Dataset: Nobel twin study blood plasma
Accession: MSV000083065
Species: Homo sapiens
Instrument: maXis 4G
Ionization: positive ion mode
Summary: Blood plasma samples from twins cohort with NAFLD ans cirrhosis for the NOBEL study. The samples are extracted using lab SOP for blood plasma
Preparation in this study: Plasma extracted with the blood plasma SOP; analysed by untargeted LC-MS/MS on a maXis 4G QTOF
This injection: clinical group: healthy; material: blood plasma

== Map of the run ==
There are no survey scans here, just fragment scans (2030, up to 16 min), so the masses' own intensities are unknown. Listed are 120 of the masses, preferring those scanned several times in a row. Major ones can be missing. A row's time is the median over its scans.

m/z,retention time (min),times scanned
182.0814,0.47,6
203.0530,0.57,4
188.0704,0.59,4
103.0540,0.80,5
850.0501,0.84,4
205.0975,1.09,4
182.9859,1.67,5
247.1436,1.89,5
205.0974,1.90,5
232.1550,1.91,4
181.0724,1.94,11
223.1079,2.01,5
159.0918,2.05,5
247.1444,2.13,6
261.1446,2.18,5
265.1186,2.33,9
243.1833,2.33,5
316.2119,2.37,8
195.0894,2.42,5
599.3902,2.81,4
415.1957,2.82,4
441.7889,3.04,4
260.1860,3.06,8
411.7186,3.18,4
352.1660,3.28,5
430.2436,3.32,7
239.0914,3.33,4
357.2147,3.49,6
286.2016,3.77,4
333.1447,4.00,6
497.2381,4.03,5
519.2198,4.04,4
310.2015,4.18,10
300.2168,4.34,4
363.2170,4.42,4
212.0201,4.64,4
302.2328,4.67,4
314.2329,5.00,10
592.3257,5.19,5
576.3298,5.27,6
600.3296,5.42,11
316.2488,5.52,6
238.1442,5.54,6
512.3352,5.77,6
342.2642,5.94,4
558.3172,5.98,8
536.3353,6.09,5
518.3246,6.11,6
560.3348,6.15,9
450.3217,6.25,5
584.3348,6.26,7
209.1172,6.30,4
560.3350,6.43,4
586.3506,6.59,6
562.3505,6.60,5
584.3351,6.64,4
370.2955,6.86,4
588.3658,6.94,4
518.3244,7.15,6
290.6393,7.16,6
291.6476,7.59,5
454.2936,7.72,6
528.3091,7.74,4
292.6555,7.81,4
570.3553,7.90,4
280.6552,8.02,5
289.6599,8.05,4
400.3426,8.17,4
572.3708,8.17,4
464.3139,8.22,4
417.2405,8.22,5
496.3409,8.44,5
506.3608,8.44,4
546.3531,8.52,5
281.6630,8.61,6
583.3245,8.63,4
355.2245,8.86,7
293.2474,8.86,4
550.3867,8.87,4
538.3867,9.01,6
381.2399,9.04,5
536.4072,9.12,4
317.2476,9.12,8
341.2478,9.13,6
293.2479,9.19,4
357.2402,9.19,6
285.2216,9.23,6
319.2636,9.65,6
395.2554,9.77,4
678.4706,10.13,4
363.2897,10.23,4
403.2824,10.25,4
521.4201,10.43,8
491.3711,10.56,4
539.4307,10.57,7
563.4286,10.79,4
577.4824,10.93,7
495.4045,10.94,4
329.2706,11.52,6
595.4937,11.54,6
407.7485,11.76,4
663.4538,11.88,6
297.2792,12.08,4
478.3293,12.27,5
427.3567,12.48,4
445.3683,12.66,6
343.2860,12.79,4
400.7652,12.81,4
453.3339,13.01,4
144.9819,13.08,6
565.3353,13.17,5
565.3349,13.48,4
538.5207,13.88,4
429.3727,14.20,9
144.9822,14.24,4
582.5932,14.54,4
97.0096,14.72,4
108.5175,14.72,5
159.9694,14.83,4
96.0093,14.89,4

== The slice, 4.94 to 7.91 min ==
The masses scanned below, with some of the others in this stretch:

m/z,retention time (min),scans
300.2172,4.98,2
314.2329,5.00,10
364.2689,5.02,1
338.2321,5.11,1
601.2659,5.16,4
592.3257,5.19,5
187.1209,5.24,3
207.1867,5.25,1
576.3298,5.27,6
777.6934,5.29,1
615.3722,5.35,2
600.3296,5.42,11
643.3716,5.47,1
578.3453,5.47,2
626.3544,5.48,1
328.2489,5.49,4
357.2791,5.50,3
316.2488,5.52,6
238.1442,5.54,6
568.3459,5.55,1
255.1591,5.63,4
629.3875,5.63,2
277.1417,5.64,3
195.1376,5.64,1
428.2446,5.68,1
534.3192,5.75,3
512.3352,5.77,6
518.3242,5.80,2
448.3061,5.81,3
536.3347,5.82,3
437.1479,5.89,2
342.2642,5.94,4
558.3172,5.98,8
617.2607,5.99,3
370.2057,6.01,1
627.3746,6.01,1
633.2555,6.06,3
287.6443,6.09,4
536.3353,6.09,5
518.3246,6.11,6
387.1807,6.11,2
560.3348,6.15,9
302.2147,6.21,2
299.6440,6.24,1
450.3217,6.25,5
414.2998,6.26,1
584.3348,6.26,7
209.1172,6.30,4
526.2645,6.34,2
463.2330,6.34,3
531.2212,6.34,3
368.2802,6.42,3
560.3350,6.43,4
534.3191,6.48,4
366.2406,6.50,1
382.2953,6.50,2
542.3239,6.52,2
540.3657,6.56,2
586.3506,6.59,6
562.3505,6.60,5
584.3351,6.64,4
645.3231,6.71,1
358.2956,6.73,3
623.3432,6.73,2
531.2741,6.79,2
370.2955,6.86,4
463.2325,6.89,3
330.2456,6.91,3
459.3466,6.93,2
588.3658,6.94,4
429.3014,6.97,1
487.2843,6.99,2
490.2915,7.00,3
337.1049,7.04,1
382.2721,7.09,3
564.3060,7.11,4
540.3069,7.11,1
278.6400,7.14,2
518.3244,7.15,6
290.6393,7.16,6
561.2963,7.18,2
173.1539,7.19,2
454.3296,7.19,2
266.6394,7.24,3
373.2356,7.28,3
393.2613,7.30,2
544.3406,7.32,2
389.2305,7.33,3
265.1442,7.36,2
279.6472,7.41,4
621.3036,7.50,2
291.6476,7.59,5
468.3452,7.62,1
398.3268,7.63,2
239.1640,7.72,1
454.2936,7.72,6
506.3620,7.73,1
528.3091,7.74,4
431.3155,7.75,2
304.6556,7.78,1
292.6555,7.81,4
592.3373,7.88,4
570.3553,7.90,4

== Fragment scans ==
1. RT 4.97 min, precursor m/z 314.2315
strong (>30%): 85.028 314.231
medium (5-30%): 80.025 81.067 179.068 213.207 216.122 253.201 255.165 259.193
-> Composition C17H32NO4+; not identified further. A better scan would help confirm this.

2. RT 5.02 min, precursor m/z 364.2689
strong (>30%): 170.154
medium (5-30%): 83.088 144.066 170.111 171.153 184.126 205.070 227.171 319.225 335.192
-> Fragments with one fitting formula: 170.154 C10H20NO+, 144.066 C6H10NO3+.

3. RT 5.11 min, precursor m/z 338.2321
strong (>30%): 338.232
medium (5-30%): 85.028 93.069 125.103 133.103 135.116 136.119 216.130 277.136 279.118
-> Tentative composition C19H32NO4+.

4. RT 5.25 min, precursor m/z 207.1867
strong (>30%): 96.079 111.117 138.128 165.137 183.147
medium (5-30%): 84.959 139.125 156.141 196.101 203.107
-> Mass differences fit C5H8 to 139.125. Fragments with one fitting formula: 138.128 C9H16N+, 111.117 C8H15+.

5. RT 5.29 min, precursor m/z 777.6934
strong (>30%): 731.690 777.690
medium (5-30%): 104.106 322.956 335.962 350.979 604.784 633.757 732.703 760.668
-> Composition C47H94NaO6+; not identified further. A better scan would help confirm this.
Peaks: 731.690 C46H92NaO4+ (CH2O2 lost); 777.690 precursor

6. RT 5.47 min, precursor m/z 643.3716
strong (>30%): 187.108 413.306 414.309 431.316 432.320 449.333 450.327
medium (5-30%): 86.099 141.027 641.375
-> Unassigned.

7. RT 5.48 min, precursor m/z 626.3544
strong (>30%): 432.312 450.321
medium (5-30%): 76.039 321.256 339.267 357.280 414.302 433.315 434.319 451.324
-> Tentatively Glycochenodeoxycholic acid 3-glucuronide, CC(CCC(=O)NCC(=O)O)C1CCC2C3C(O)CC4CC(OC5OC(C(=O)O)C(O)C(O)C5O)CCC4(C)C3CCC12C or a related isomer (C32H51NO11, [M+H]+). Class: Steroids and steroid derivatives.
Candidates for C32H51NO11 [M+H]+, with the chance of each: 0.07 Glycochenodeoxycholic acid 3-glucuronide, CC(CCC(=O)NCC(=O)O)C1CCC2C3C(O)CC4CC(OC5OC(C(=O)O)C(O)C(O)C5O)CCC4(C)C3CCC12C; 0.04 CC(CCC(=O)NCC(=O)O)C1CCC2C3CCC4CC(OC5OC(C(=O)O)C(O)C(O)C5O)CCC4(C)C3CC(O)C12C (in silico); 0.89 none of these
Peaks: 76.039 C2H6NO2+; 339.267 C24H35O+; 432.312 C26H42NO4+; 450.321 C26H44NO5+

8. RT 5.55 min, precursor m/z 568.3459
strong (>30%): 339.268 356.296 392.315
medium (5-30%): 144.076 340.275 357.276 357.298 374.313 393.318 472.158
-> Tentative composition C30H50NO9+. A better scan would help confirm this.

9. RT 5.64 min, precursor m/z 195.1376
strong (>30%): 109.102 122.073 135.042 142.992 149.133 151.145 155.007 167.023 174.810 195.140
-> Composition C12H19O2+; not identified further. A better scan would help confirm this.

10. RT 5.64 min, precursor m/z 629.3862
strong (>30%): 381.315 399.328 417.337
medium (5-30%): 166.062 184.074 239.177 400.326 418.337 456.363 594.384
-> Unknown.

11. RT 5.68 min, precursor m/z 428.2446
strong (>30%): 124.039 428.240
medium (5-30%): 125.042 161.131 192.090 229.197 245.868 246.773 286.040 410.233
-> Mass differences fit H2O to 410.233. Fragments with one fitting formula: 124.039 C6H6NO2+. Formula candidates: C25H34NO5+ 0.40.

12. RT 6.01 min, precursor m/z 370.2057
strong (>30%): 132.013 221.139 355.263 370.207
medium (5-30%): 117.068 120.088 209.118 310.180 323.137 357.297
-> Unassigned.

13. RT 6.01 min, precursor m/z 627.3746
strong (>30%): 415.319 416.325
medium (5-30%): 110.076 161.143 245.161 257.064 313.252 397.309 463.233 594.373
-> Composition C33H55O11+; not identified further. A better scan would help confirm this. Some main peaks are unassigned, so the spectrum may be mixed.

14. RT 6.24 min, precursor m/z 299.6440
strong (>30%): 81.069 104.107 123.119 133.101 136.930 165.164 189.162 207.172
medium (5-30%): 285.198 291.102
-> Fragments with one fitting formula: 81.069 C6H9+.

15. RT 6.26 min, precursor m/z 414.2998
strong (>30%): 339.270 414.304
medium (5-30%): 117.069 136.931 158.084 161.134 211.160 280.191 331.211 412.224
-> Unassigned.

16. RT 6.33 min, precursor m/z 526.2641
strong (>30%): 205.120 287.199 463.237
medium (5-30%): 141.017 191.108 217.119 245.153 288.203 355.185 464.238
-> Composition C26H40NO10+; not identified further.

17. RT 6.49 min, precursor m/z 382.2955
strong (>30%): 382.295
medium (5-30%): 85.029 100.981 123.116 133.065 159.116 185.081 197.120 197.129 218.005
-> Tentative composition C22H40NO4+.

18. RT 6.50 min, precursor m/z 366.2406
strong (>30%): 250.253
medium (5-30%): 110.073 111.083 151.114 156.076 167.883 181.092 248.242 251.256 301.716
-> Tentative composition C17H37NO5P+.

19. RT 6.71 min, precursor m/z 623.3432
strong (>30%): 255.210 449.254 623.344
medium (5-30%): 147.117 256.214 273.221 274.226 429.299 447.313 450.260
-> Ion C33H51O11+, likely [M+H]+ of C33H50O11; structure open. Class: Steroids and steroid derivatives.
Candidates for C33H50O11 [M+H]+, with the chance of each: 0.12 CC1C2C(CC3C4CCC5CC(OC6OC(C(=O)O)C(O)C(O)C6O)CCC5(C)C4CCC32C)OC12CCC(C(=O)O)CO2 (in silico); 0.88 none of these
Peaks: 147.117 C11H15+; 255.210 C19H27+; 273.221 C19H29O+; 429.299 C27H41O4+; 449.254 C25H37O7+; 450.260 C25H38O7+•; 623.344 precursor

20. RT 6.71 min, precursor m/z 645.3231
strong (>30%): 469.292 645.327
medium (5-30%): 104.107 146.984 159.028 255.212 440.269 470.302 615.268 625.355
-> Elutes with scan 19, and together they fit one molecule, C33H50O11, as [M+H]+ there and [M+Na]+ here. So this ion is probably C33H50NaO11+.
Peaks: 159.028 C6H7O5+; 469.292 C27H42NaO5+; 645.327 precursor

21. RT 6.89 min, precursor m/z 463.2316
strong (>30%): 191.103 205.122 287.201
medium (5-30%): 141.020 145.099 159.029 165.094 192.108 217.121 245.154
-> Tentative composition C25H35O8+. A better scan would help confirm this.
Peaks: 159.029 C6H7O5+; 205.122 C13H17O2+; 245.154 C16H21O2+; 287.201 C19H27O2+

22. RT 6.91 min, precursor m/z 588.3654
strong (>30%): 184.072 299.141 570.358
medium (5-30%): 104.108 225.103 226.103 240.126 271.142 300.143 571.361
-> Composition C30H55NO8P+; not identified further. Class: Glycerophospholipids. A better scan would help confirm this.
Peaks: 184.072 C5H15NO4P+; 271.142 C13H21NO5+•; 299.141 C15H24O4P+

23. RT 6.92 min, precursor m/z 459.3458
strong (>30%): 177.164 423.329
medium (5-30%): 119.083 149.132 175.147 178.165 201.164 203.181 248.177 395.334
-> Tentative composition C29H47O4+.
Peaks: 149.132 C11H17+; 175.147 C13H19+; 177.164 C13H21+; 201.164 C15H21+; 248.177 C16H24O2+•

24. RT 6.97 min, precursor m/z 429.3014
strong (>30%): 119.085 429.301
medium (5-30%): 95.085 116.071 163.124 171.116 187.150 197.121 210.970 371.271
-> Tentative composition C27H41O4+. A better scan would help confirm this.

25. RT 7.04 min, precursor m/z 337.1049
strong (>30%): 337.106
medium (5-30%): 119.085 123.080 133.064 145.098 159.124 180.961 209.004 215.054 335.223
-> No annotation.

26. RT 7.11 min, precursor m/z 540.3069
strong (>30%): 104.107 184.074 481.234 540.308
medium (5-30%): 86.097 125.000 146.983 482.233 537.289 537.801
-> Composition C26H48NNaO7P+; not identified further. Class: Glycerophospholipids. Another ion of the same compound would help confirm this.
Peaks: 86.097 C5H12N+; 104.107 C5H14NO+; 146.983 C2H5NaO4P+; 481.234 C23H39NaO7P+ (C3H9N lost); 540.308 precursor

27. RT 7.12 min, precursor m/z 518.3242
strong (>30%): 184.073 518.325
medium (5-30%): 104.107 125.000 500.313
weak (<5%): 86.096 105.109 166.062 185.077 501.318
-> Fragments are those of a lysophosphatidylcholine. Mass fits LPC 18:3, C26H48NO7P, as [M+H]+. The chain is known only by its carbons and double bonds.
Peaks: 86.096 C5H12N+; 104.107 C5H14NO+; 125.000 C2H6O4P+; 184.073 C5H15NO4P+; 500.313 C26H47NO6P+ (H2O lost); 518.325 precursor

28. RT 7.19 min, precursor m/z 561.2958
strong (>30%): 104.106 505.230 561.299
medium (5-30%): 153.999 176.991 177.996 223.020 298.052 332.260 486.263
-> Mass differences fit C2H5NO2 to 486.263.

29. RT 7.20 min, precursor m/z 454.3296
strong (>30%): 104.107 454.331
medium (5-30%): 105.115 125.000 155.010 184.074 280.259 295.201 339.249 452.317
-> Tentatively the lipid LPC O-14:0 (C22H48NO6P, [M+H]+).
Peaks: 104.107 C5H14NO+; 125.000 C2H6O4P+; 155.010 C3H8O5P+; 184.074 C5H15NO4P+; 454.331 precursor

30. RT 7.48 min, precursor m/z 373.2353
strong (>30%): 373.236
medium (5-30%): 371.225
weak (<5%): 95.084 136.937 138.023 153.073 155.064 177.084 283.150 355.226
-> Tentative composition C21H34NaO4+.

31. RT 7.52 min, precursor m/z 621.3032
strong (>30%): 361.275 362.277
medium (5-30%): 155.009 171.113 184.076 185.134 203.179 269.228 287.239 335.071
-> Probably LPI 20:4, C29H49O12P, as [M+H]+. A better scan would help confirm this.
Peaks: 155.009 C3H8O5P+; 203.179 C15H23+; 361.275 C23H37O3+

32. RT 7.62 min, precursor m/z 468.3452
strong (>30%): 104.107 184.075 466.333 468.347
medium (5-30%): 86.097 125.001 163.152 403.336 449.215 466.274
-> Probably LPC O-15:0, C23H50NO6P, as [M+H]+.

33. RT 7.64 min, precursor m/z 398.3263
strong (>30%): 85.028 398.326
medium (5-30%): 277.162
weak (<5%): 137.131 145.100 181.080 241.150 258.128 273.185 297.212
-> Tentative composition C23H44NO4+. Class: Fatty Acyls.
Peaks: 85.028 C4H5O2+; 145.100 C11H13+; 398.326 precursor

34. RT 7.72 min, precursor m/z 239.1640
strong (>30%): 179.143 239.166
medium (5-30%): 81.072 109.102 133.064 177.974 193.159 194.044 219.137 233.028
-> Tentative composition C14H23O3+.
Candidates for C14H22O3 [M+H]+, with the chance of each: 0.19 COC1=C2CCCCC2(C)CCC1OC(C)=O; 0.81 none of these
Peaks: 179.143 C12H19O+ (C2H4O2 lost); 193.159 C13H21O+ (CH2O2 lost); 239.166 precursor

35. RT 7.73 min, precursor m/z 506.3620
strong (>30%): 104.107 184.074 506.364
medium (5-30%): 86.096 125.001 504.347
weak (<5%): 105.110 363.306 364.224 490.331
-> Fragments with one fitting formula: 104.107 C5H14NO+. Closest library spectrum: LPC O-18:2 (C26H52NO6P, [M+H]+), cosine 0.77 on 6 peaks; too weak to name it.

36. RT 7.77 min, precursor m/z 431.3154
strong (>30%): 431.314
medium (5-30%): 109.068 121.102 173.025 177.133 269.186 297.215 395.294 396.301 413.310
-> Composition C27H43O4+; not identified further.

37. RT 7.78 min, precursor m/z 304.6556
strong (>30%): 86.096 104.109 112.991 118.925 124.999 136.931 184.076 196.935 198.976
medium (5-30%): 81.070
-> Fragments with one fitting formula: 86.096 C5H12N+, 81.070 C6H9+.

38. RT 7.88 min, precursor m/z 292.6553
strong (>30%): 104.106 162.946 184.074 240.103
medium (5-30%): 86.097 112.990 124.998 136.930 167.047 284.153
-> No annotation.

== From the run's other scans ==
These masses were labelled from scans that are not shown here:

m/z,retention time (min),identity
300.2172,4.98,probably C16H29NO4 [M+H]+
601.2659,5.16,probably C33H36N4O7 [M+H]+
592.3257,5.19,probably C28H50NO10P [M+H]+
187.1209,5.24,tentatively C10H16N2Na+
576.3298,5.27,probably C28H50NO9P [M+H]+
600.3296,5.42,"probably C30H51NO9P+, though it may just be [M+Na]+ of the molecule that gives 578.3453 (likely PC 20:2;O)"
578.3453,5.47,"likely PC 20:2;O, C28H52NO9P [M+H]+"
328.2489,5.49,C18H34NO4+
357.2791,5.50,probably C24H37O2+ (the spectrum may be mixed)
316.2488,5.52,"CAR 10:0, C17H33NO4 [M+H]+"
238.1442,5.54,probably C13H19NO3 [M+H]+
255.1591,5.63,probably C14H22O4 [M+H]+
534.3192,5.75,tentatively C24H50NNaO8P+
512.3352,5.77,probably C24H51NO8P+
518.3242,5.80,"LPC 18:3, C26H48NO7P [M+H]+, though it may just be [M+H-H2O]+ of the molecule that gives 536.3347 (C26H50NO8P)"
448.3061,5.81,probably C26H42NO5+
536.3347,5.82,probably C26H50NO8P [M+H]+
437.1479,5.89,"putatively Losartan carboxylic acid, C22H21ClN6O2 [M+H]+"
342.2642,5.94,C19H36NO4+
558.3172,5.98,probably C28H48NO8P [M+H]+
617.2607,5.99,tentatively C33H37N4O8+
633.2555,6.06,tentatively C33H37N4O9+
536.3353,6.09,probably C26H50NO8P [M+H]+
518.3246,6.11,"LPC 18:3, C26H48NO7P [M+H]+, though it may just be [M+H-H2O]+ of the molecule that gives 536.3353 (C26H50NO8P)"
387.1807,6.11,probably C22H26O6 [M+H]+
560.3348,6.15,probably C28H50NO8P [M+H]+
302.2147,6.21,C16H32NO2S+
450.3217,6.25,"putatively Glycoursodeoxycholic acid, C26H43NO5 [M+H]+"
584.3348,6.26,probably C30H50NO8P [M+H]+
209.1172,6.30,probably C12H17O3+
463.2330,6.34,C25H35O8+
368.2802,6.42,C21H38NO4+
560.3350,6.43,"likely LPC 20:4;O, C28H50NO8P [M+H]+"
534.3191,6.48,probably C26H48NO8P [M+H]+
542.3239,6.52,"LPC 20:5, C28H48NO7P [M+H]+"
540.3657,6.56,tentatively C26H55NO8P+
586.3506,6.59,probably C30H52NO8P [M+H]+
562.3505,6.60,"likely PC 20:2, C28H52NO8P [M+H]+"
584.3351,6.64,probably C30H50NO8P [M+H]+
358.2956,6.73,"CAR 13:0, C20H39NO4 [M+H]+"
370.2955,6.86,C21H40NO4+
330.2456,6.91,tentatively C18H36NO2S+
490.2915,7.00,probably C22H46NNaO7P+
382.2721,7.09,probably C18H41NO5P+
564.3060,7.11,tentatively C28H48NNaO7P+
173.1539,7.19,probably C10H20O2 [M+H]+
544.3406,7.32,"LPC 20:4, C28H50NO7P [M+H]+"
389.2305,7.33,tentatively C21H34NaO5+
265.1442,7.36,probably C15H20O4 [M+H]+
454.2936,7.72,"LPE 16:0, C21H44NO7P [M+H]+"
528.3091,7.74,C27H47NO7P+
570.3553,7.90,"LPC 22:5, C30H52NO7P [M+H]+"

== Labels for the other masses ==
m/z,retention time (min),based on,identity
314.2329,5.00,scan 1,probably C17H32NO4+
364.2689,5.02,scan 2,not assigned
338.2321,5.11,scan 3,tentatively C19H32NO4+
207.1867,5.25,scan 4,not assigned
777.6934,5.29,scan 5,probably C47H94NaO6+
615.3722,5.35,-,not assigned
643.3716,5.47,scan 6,not assigned
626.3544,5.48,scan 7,"tentatively Glycochenodeoxycholic acid 3-glucuronide or an isomer, C32H51NO11 [M+H]+"
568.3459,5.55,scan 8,tentatively C30H50NO9+
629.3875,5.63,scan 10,not assigned
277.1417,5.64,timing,probably [M+Na]+ of the molecule that gives 255.1591 (C14H22O4)
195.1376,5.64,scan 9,probably C12H19O2+
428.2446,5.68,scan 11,not assigned
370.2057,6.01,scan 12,not assigned
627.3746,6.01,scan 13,probably C33H55O11+ (the spectrum may be mixed)
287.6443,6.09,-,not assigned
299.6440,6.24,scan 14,not assigned
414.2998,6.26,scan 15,not assigned
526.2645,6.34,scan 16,probably C26H40NO10+
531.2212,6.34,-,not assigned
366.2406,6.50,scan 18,tentatively C17H37NO5P+
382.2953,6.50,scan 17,tentatively C22H40NO4+
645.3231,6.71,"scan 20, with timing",probably [M+Na]+ of the molecule that gives 623.3432 (C33H50O11)
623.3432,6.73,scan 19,probably C33H50O11 [M+H]+
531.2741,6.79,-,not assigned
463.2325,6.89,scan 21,tentatively C25H35O8+
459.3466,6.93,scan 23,tentatively C29H47O4+
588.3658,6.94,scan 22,probably C30H55NO8P+
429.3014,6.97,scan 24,tentatively C27H41O4+
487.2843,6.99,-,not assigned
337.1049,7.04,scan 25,not assigned
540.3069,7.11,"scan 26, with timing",probably [M+Na]+ of the molecule that gives 518.3244 (LPC 18:3)
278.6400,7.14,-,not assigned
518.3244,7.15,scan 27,"LPC 18:3, C26H48NO7P [M+H]+"
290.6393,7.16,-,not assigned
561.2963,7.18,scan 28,not assigned
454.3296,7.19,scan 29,"tentatively LPC O-14:0, C22H48NO6P [M+H]+"
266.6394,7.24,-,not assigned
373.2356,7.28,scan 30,tentatively C21H34NaO4+
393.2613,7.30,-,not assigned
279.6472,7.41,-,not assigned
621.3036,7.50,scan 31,"likely LPI 20:4, C29H49O12P [M+H]+"
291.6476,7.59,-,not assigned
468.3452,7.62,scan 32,"likely LPC O-15:0, C23H50NO6P [M+H]+"
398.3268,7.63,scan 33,tentatively C23H44NO4+
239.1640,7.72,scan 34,tentatively C14H23O3+
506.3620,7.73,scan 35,not assigned
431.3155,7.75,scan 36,probably C27H43O4+
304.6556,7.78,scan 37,not assigned
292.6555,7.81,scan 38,not assigned
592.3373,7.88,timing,probably [M+Na]+ of the molecule that gives 570.3553 (LPC 22:5)

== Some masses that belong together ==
- At 5.63 min, 2 masses probably come from one molecule, C14H22O4: 255.1591 [M+H]+ and 277.1417 [M+Na]+.
- At 6.73 min, 2 masses probably come from one molecule, C33H50O11: 623.3432 [M+H]+ and 645.3231 [M+Na]+.
- At 7.15 min, 2 masses probably come from one molecule, LPC 18:3 (C26H48NO7P): 518.3244 [M+H]+ and 540.3069 [M+Na]+.
- At 7.90 min, 2 masses probably come from one molecule, LPC 22:5 (C30H52NO7P): 570.3553 [M+H]+ and 592.3373 [M+Na]+.